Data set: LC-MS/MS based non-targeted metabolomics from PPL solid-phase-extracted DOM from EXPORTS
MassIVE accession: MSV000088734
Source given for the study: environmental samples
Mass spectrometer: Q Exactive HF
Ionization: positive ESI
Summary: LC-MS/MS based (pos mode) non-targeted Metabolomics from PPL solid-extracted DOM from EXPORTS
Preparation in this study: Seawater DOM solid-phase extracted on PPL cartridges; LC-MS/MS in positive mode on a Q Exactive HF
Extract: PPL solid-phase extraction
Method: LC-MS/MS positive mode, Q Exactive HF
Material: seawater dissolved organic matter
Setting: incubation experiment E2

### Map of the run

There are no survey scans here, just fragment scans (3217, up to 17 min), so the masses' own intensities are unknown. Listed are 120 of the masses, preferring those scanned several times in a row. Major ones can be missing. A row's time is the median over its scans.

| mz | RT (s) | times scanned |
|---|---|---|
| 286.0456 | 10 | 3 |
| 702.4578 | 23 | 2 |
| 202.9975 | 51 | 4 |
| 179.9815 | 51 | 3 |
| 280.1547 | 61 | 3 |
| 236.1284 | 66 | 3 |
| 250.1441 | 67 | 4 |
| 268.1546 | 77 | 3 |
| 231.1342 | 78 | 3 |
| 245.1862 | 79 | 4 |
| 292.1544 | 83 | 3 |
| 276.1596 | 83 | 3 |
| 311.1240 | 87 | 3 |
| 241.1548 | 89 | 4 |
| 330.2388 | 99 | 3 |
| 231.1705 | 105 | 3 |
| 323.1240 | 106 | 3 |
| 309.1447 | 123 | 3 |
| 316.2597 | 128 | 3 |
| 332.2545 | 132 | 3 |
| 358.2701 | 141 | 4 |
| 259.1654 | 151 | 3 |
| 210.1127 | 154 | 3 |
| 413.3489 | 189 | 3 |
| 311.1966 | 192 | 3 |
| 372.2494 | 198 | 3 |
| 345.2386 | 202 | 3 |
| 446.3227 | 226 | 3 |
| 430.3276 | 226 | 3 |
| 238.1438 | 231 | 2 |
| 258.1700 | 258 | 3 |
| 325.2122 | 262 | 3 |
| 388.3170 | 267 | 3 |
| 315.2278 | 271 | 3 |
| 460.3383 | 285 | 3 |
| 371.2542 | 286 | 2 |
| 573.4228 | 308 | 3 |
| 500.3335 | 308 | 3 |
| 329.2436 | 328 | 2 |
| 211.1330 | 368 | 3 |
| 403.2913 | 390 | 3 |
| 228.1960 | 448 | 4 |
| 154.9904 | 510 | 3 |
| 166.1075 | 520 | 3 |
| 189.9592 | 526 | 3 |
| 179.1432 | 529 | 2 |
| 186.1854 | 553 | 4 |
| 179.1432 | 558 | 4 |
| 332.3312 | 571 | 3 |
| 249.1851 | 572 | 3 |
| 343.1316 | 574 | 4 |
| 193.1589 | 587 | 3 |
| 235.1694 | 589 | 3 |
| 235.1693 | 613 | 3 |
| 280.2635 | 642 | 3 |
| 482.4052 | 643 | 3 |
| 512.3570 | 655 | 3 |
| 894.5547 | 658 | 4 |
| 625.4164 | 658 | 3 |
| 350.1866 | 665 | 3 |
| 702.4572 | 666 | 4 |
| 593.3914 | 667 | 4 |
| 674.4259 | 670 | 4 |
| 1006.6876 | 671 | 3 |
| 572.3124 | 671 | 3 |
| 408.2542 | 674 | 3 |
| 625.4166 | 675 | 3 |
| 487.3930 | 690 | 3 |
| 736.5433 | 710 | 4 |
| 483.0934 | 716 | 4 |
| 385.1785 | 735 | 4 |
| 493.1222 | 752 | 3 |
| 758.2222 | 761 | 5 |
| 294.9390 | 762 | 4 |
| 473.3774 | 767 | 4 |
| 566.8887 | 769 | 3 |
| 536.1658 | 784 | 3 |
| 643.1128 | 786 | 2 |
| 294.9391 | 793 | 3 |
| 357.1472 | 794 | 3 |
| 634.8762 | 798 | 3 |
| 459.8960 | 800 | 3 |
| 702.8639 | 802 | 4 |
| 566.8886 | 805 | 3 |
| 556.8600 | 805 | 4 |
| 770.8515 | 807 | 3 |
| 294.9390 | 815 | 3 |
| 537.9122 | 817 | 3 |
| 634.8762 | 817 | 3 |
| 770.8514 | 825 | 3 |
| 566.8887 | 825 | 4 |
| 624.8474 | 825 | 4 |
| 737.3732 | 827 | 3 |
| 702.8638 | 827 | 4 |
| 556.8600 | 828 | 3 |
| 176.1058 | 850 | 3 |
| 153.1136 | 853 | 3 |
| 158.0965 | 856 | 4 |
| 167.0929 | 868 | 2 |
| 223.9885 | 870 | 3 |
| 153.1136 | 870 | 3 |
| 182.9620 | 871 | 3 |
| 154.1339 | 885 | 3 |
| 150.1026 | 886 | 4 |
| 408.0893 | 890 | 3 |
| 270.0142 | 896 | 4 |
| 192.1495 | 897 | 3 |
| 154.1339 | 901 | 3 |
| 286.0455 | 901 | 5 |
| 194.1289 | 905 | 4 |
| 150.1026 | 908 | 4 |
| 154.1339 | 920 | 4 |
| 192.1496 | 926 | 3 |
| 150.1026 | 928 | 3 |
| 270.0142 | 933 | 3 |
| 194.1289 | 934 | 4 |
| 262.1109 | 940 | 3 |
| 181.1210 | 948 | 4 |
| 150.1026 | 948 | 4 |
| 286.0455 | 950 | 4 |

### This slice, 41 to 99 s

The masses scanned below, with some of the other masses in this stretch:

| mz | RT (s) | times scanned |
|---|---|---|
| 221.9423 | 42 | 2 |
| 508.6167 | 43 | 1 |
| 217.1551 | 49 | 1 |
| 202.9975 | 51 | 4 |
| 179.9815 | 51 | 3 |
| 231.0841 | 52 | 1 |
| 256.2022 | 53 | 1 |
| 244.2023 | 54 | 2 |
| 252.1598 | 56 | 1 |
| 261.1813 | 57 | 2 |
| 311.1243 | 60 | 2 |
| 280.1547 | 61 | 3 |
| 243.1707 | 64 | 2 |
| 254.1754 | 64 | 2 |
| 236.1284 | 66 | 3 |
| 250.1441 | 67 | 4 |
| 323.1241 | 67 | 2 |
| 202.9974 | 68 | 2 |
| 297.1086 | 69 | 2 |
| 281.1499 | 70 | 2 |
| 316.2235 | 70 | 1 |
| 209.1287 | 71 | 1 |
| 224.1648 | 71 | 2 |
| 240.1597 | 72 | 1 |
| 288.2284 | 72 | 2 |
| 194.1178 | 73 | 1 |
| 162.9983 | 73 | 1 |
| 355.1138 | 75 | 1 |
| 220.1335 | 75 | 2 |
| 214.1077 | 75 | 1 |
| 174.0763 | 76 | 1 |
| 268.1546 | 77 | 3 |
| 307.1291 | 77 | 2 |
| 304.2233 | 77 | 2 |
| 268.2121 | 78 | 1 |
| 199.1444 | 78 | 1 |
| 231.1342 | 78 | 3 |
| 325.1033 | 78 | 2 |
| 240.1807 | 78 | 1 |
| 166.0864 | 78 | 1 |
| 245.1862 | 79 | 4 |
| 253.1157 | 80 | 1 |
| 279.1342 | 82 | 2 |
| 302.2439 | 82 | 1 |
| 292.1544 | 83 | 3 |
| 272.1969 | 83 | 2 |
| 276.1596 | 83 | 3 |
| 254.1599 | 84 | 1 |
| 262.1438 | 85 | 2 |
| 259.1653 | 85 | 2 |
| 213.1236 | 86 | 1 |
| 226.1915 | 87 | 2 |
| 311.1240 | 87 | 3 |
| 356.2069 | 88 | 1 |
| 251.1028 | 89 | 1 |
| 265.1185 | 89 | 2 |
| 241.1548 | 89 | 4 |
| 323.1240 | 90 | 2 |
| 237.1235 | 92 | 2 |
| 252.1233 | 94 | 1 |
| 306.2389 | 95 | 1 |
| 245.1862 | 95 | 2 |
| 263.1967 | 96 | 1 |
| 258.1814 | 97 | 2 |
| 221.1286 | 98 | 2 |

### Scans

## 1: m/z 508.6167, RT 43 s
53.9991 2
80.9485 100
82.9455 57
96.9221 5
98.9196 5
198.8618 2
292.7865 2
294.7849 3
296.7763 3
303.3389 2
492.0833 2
Reads as inorganic or metal-containing ion.

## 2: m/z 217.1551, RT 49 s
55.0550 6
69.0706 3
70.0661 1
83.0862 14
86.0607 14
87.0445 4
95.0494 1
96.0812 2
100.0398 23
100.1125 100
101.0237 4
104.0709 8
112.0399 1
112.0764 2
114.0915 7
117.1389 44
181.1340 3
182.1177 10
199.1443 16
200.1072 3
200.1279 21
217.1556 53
Ion C10H21N2O3+, likely [M+H]+ of C10H20N2O3; structure open. Likely class: Fatty Acyls.
Structure candidates for C10H20N2O3 [M+H]+, most likely first:
  4-(6-aminohexylamino)-4-oxobutanoic acid, NCCCCCCNC(=O)CCC(=O)O (in silico): 17%
  other: 83%

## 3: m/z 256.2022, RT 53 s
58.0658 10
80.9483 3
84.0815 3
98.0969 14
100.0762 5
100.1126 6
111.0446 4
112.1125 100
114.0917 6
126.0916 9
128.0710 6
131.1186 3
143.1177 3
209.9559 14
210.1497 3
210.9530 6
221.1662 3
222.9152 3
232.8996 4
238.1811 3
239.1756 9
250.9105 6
Ion C13H26N3O2+, likely [M+H]+ of C13H25N3O2; structure open.

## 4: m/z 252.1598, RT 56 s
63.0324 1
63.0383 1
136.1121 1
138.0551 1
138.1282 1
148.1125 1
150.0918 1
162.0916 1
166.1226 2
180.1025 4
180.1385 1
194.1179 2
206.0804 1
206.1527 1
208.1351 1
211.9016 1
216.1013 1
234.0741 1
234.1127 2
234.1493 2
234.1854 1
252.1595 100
Assigned product ions: 234.1493 C14H20NO2+, 194.1179 C11H16NO2+, 180.1385 C11H18NO+, 180.1025 C10H14NO2+, 166.1226 C10H16NO+, 148.1125 C10H14N+. The ion is C14H22NO3+.

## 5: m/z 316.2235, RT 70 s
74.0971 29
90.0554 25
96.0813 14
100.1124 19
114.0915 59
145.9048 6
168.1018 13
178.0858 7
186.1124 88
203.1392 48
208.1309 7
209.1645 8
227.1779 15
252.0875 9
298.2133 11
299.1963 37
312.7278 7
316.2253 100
Ion C15H30N3O4+, likely [M+H]+ of C15H29N3O4; structure open.
Structure candidates for C15H29N3O4 [M+H]+, most likely first:
  NCCCCCC(=O)NCCCCCC(=O)NCCC(=O)O (in silico): 21%
  other: 79%

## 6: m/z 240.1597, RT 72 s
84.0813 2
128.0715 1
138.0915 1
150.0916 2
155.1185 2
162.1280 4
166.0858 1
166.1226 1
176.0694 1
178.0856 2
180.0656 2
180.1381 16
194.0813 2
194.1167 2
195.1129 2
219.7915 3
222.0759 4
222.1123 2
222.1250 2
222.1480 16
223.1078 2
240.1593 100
Neutral losses: C2H4O2 to 180.1381. Ion C13H22NO3+, likely [M+H]+ of C13H21NO3; structure open.

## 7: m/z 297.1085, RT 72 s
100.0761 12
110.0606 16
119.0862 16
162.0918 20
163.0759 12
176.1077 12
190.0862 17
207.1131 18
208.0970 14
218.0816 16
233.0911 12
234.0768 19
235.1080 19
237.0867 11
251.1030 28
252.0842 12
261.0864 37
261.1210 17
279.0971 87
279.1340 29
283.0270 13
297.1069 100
Neutral losses: CH2O2 to 251.1030. Small ions: 119.0862 C9H11+, 110.0606 C6H8NO+, 100.0761 C5H10NO+.

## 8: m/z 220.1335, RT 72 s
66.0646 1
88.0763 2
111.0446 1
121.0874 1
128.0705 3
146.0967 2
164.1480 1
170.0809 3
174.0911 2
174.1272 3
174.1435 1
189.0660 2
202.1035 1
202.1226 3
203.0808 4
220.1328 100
Neutral losses: H2O to 202.1226, C2H6O to 174.0911. Fragments: 202.1226 C13H16NO+, 174.0911 C11H12NO+, 146.0967 C10H12N+, 128.0705 C6H10NO2+, 111.0446 C6H7O2+, 88.0763 C4H10NO+. Ion C13H18NO2+, likely [M+H]+ of C13H17NO2; structure open.

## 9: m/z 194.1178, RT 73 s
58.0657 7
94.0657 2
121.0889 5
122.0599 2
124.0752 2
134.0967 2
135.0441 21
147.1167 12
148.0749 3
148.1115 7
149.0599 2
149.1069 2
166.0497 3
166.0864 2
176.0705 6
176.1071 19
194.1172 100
Neutral losses: H2O to 176.1071, C2H4 to 166.0864, C2H7N to 149.0599, C3H9N to 135.0441. Ion C11H16NO2+, likely [M+H]+ of C11H15NO2; structure open.
Structure candidates for C11H15NO2 [M+H]+, most likely first:
  2-phenyl-2-(propylamino)acetic acid, CCCNC(C(=O)O)c1ccccc1: 13%
  2-phenyl-2-(trimethylazaniumyl)acetate, C[N+](C)(C)C(C(=O)[O-])c1ccccc1: 7%
  other: 80%

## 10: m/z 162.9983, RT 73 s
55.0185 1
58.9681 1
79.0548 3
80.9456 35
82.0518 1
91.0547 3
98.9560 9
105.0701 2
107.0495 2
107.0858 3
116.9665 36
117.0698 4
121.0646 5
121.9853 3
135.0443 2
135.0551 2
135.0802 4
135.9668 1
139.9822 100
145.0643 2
Reads as inorganic or metal-containing ion.

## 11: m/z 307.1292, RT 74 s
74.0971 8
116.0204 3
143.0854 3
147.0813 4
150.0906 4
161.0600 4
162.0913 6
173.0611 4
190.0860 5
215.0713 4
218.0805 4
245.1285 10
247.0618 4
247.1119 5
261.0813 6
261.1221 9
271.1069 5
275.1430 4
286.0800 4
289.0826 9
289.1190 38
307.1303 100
Neutral losses: H2O to 289.1190. Ion formula probably C15H19N2O5+.

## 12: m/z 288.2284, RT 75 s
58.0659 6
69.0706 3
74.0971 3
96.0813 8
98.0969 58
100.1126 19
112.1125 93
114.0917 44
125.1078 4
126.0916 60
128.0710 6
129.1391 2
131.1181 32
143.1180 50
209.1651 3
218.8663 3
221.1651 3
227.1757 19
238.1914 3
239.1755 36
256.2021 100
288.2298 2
Neutral losses: CH4O to 256.2021. Small ions: 143.1180 C7H15N2O+, 126.0916 C7H12NO+, 114.0917 C6H12NO+, 112.1125 C7H14N+, 98.0969 C6H12N+. Ranked ion formulas (unconfirmed): C14H30N3O3+, score 0.56. If right, neutral C14H29N3O3, [M+H]+.

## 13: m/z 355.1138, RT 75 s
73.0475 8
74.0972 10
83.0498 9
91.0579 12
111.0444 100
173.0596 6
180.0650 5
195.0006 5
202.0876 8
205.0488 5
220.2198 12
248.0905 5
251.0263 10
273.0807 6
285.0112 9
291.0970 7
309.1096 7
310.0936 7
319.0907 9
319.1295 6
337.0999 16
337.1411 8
Small ions: 111.0444 C6H7O2+, 83.0498 C5H7O+.

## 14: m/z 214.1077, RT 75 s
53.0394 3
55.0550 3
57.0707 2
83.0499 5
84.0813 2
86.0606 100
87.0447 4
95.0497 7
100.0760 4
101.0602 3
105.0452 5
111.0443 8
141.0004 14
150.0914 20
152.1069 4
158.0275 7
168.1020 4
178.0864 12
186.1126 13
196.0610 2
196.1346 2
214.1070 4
The ion is C10H16NO4+.

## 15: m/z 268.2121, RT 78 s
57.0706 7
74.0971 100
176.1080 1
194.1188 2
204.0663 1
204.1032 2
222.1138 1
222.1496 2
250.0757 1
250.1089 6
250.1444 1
Ion formula probably C12H30NO5+.

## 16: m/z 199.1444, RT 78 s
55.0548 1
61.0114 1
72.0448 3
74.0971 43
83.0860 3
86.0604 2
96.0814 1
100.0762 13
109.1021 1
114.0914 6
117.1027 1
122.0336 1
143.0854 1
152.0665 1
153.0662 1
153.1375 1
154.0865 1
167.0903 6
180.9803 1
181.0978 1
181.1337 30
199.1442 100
Ion formula probably C10H19N2O2+.

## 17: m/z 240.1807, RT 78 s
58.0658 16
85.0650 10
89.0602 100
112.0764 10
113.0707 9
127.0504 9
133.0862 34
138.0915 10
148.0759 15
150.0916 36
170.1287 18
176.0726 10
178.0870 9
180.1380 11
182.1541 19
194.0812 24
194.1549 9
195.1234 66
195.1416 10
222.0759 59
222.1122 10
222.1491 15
Neutral losses: C2H7N to 195.1234. Assigned product ions: 195.1234 C8H19O5+, 89.0602 C4H9O2+, 85.0650 C5H9O+. Ion formula probably C10H26NO5+.

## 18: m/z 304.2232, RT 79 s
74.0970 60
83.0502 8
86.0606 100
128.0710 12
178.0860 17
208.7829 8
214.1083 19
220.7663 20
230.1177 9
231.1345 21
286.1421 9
Small ions: 128.0710 C6H10NO2+, 86.0606 C4H8NO+, 74.0970 C4H12N+. Ranked ion formulas (unconfirmed): C14H30N3O4+, score 0.45.

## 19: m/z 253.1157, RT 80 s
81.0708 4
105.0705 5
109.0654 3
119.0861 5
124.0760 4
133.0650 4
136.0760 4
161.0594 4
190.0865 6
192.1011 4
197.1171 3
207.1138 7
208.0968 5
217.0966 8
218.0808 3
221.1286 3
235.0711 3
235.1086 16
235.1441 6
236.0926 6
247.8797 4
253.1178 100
The ion is C10H18N2NaO4+. This ion alone may not settle the call.

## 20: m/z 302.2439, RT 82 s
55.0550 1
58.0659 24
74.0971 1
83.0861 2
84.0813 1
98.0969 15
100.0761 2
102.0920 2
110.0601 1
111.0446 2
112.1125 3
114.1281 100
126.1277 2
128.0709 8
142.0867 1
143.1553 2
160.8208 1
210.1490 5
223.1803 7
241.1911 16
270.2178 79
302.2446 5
Neutral losses: CH4O to 270.2178. Ranked ion formulas (unconfirmed): C15H32N3O3+, score 0.51. If right, neutral C15H31N3O3, [M+H]+. Under C15H32N3O3+: fragments: 270.2178 C14H28N3O2+, 114.1281 C7H16N+, 58.0659 C3H8N+.

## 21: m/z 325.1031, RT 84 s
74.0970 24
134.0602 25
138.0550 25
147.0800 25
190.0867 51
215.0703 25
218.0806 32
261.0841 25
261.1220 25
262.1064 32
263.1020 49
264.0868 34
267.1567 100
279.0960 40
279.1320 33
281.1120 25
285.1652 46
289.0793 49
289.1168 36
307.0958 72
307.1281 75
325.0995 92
Ion formula probably C14H17N2O7+. This scan alone may not settle the call.

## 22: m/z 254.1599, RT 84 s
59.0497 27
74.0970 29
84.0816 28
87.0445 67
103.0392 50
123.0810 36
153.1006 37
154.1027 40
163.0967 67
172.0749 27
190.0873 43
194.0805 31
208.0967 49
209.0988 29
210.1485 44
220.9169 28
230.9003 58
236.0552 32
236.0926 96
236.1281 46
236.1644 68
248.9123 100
Neutral losses: C3H9NO2 to 163.0967, C6H12O6 to 74.0970. Ion formula probably C10H24NO6+. The call may need more than this one scan.

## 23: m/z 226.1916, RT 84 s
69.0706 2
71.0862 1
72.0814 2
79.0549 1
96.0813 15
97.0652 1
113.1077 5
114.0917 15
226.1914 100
Peaks explained: 114.0917 C6H12NO+, 113.1077 C6H13N2+, 96.0813 C6H10N+. Ion C12H24N3O+, likely [M+H]+ of C12H23N3O; structure open.

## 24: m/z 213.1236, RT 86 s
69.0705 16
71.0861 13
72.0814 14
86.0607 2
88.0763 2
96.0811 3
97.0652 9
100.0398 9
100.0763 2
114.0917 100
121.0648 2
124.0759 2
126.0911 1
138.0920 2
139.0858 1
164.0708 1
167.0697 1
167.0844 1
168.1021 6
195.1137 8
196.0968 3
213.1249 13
Fragment formulas: 114.0917 C6H12NO+, 69.0705 C5H9+. The ion is C10H17N2O3+.

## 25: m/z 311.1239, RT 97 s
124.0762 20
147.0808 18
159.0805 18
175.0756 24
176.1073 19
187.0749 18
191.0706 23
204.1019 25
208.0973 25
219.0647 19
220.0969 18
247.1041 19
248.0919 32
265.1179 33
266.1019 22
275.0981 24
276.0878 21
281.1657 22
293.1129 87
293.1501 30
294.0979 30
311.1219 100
Neutral losses: NH3 to 294.0979, H2O + NH3 to 276.0878, CH2O2 to 265.1179. Small ions: 159.0805 C11H11O+, 124.0762 C7H10NO+.

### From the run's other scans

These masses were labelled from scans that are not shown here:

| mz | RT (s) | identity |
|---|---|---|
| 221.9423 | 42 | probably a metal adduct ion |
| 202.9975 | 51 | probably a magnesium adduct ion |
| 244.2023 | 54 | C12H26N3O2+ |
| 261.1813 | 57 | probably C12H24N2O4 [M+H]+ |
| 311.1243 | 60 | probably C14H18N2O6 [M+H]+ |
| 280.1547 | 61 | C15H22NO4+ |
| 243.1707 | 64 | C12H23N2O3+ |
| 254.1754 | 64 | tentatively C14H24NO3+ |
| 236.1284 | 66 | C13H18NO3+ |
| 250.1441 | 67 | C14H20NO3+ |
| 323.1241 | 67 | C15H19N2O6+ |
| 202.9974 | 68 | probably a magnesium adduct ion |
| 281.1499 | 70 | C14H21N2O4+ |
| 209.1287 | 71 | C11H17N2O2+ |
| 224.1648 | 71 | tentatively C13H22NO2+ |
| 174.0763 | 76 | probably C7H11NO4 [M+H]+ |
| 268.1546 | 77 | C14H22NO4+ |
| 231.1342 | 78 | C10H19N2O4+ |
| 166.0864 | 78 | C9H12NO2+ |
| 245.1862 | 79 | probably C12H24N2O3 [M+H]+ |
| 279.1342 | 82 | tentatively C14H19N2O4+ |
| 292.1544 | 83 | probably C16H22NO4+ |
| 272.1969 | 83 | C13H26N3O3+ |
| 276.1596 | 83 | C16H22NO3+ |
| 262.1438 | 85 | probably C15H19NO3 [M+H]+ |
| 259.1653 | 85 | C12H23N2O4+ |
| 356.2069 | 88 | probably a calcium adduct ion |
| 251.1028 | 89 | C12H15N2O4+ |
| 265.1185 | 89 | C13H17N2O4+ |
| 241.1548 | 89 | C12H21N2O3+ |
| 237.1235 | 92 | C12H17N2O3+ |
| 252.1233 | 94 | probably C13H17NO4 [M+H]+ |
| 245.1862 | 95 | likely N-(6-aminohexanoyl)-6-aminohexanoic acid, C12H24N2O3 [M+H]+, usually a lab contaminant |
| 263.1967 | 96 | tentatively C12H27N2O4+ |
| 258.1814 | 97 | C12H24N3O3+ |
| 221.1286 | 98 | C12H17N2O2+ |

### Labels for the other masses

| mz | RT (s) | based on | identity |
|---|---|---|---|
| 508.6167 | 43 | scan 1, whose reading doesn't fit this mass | not assigned |
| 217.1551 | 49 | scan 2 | probably C10H20N2O3 [M+H]+ |
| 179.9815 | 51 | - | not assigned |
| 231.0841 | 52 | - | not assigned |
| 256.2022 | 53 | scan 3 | probably C13H25N3O2 [M+H]+ |
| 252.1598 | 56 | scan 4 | C14H22NO3+ |
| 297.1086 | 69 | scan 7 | not assigned |
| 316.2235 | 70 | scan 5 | probably C15H29N3O4 [M+H]+ |
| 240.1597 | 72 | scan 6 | probably C13H21NO3 [M+H]+ |
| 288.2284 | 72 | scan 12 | not assigned |
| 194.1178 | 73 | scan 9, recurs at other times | probably C11H15NO2 [M+H]+ (perhaps background, or a peak's tail) |
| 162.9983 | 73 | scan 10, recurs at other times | probably an inorganic or metal-containing ion (perhaps background, or a peak's tail) |
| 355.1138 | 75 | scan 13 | not assigned |
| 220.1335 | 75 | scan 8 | probably C13H17NO2 [M+H]+ |
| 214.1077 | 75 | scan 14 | C10H16NO4+ |
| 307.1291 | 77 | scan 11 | tentatively C15H19N2O5+ |
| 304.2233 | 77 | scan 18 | not assigned |
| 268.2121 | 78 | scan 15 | tentatively C12H30NO5+ |
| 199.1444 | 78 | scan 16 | tentatively C10H19N2O2+ |
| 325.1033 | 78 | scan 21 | tentatively C14H17N2O7+ |
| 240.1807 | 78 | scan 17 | tentatively C10H26NO5+ |
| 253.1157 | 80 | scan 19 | probably C10H18N2NaO4+ |
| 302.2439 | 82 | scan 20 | not assigned |
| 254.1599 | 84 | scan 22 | tentatively C10H24NO6+ |
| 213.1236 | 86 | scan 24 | C10H17N2O3+ |
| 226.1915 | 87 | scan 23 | probably C12H23N3O [M+H]+ |
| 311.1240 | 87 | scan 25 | not assigned |
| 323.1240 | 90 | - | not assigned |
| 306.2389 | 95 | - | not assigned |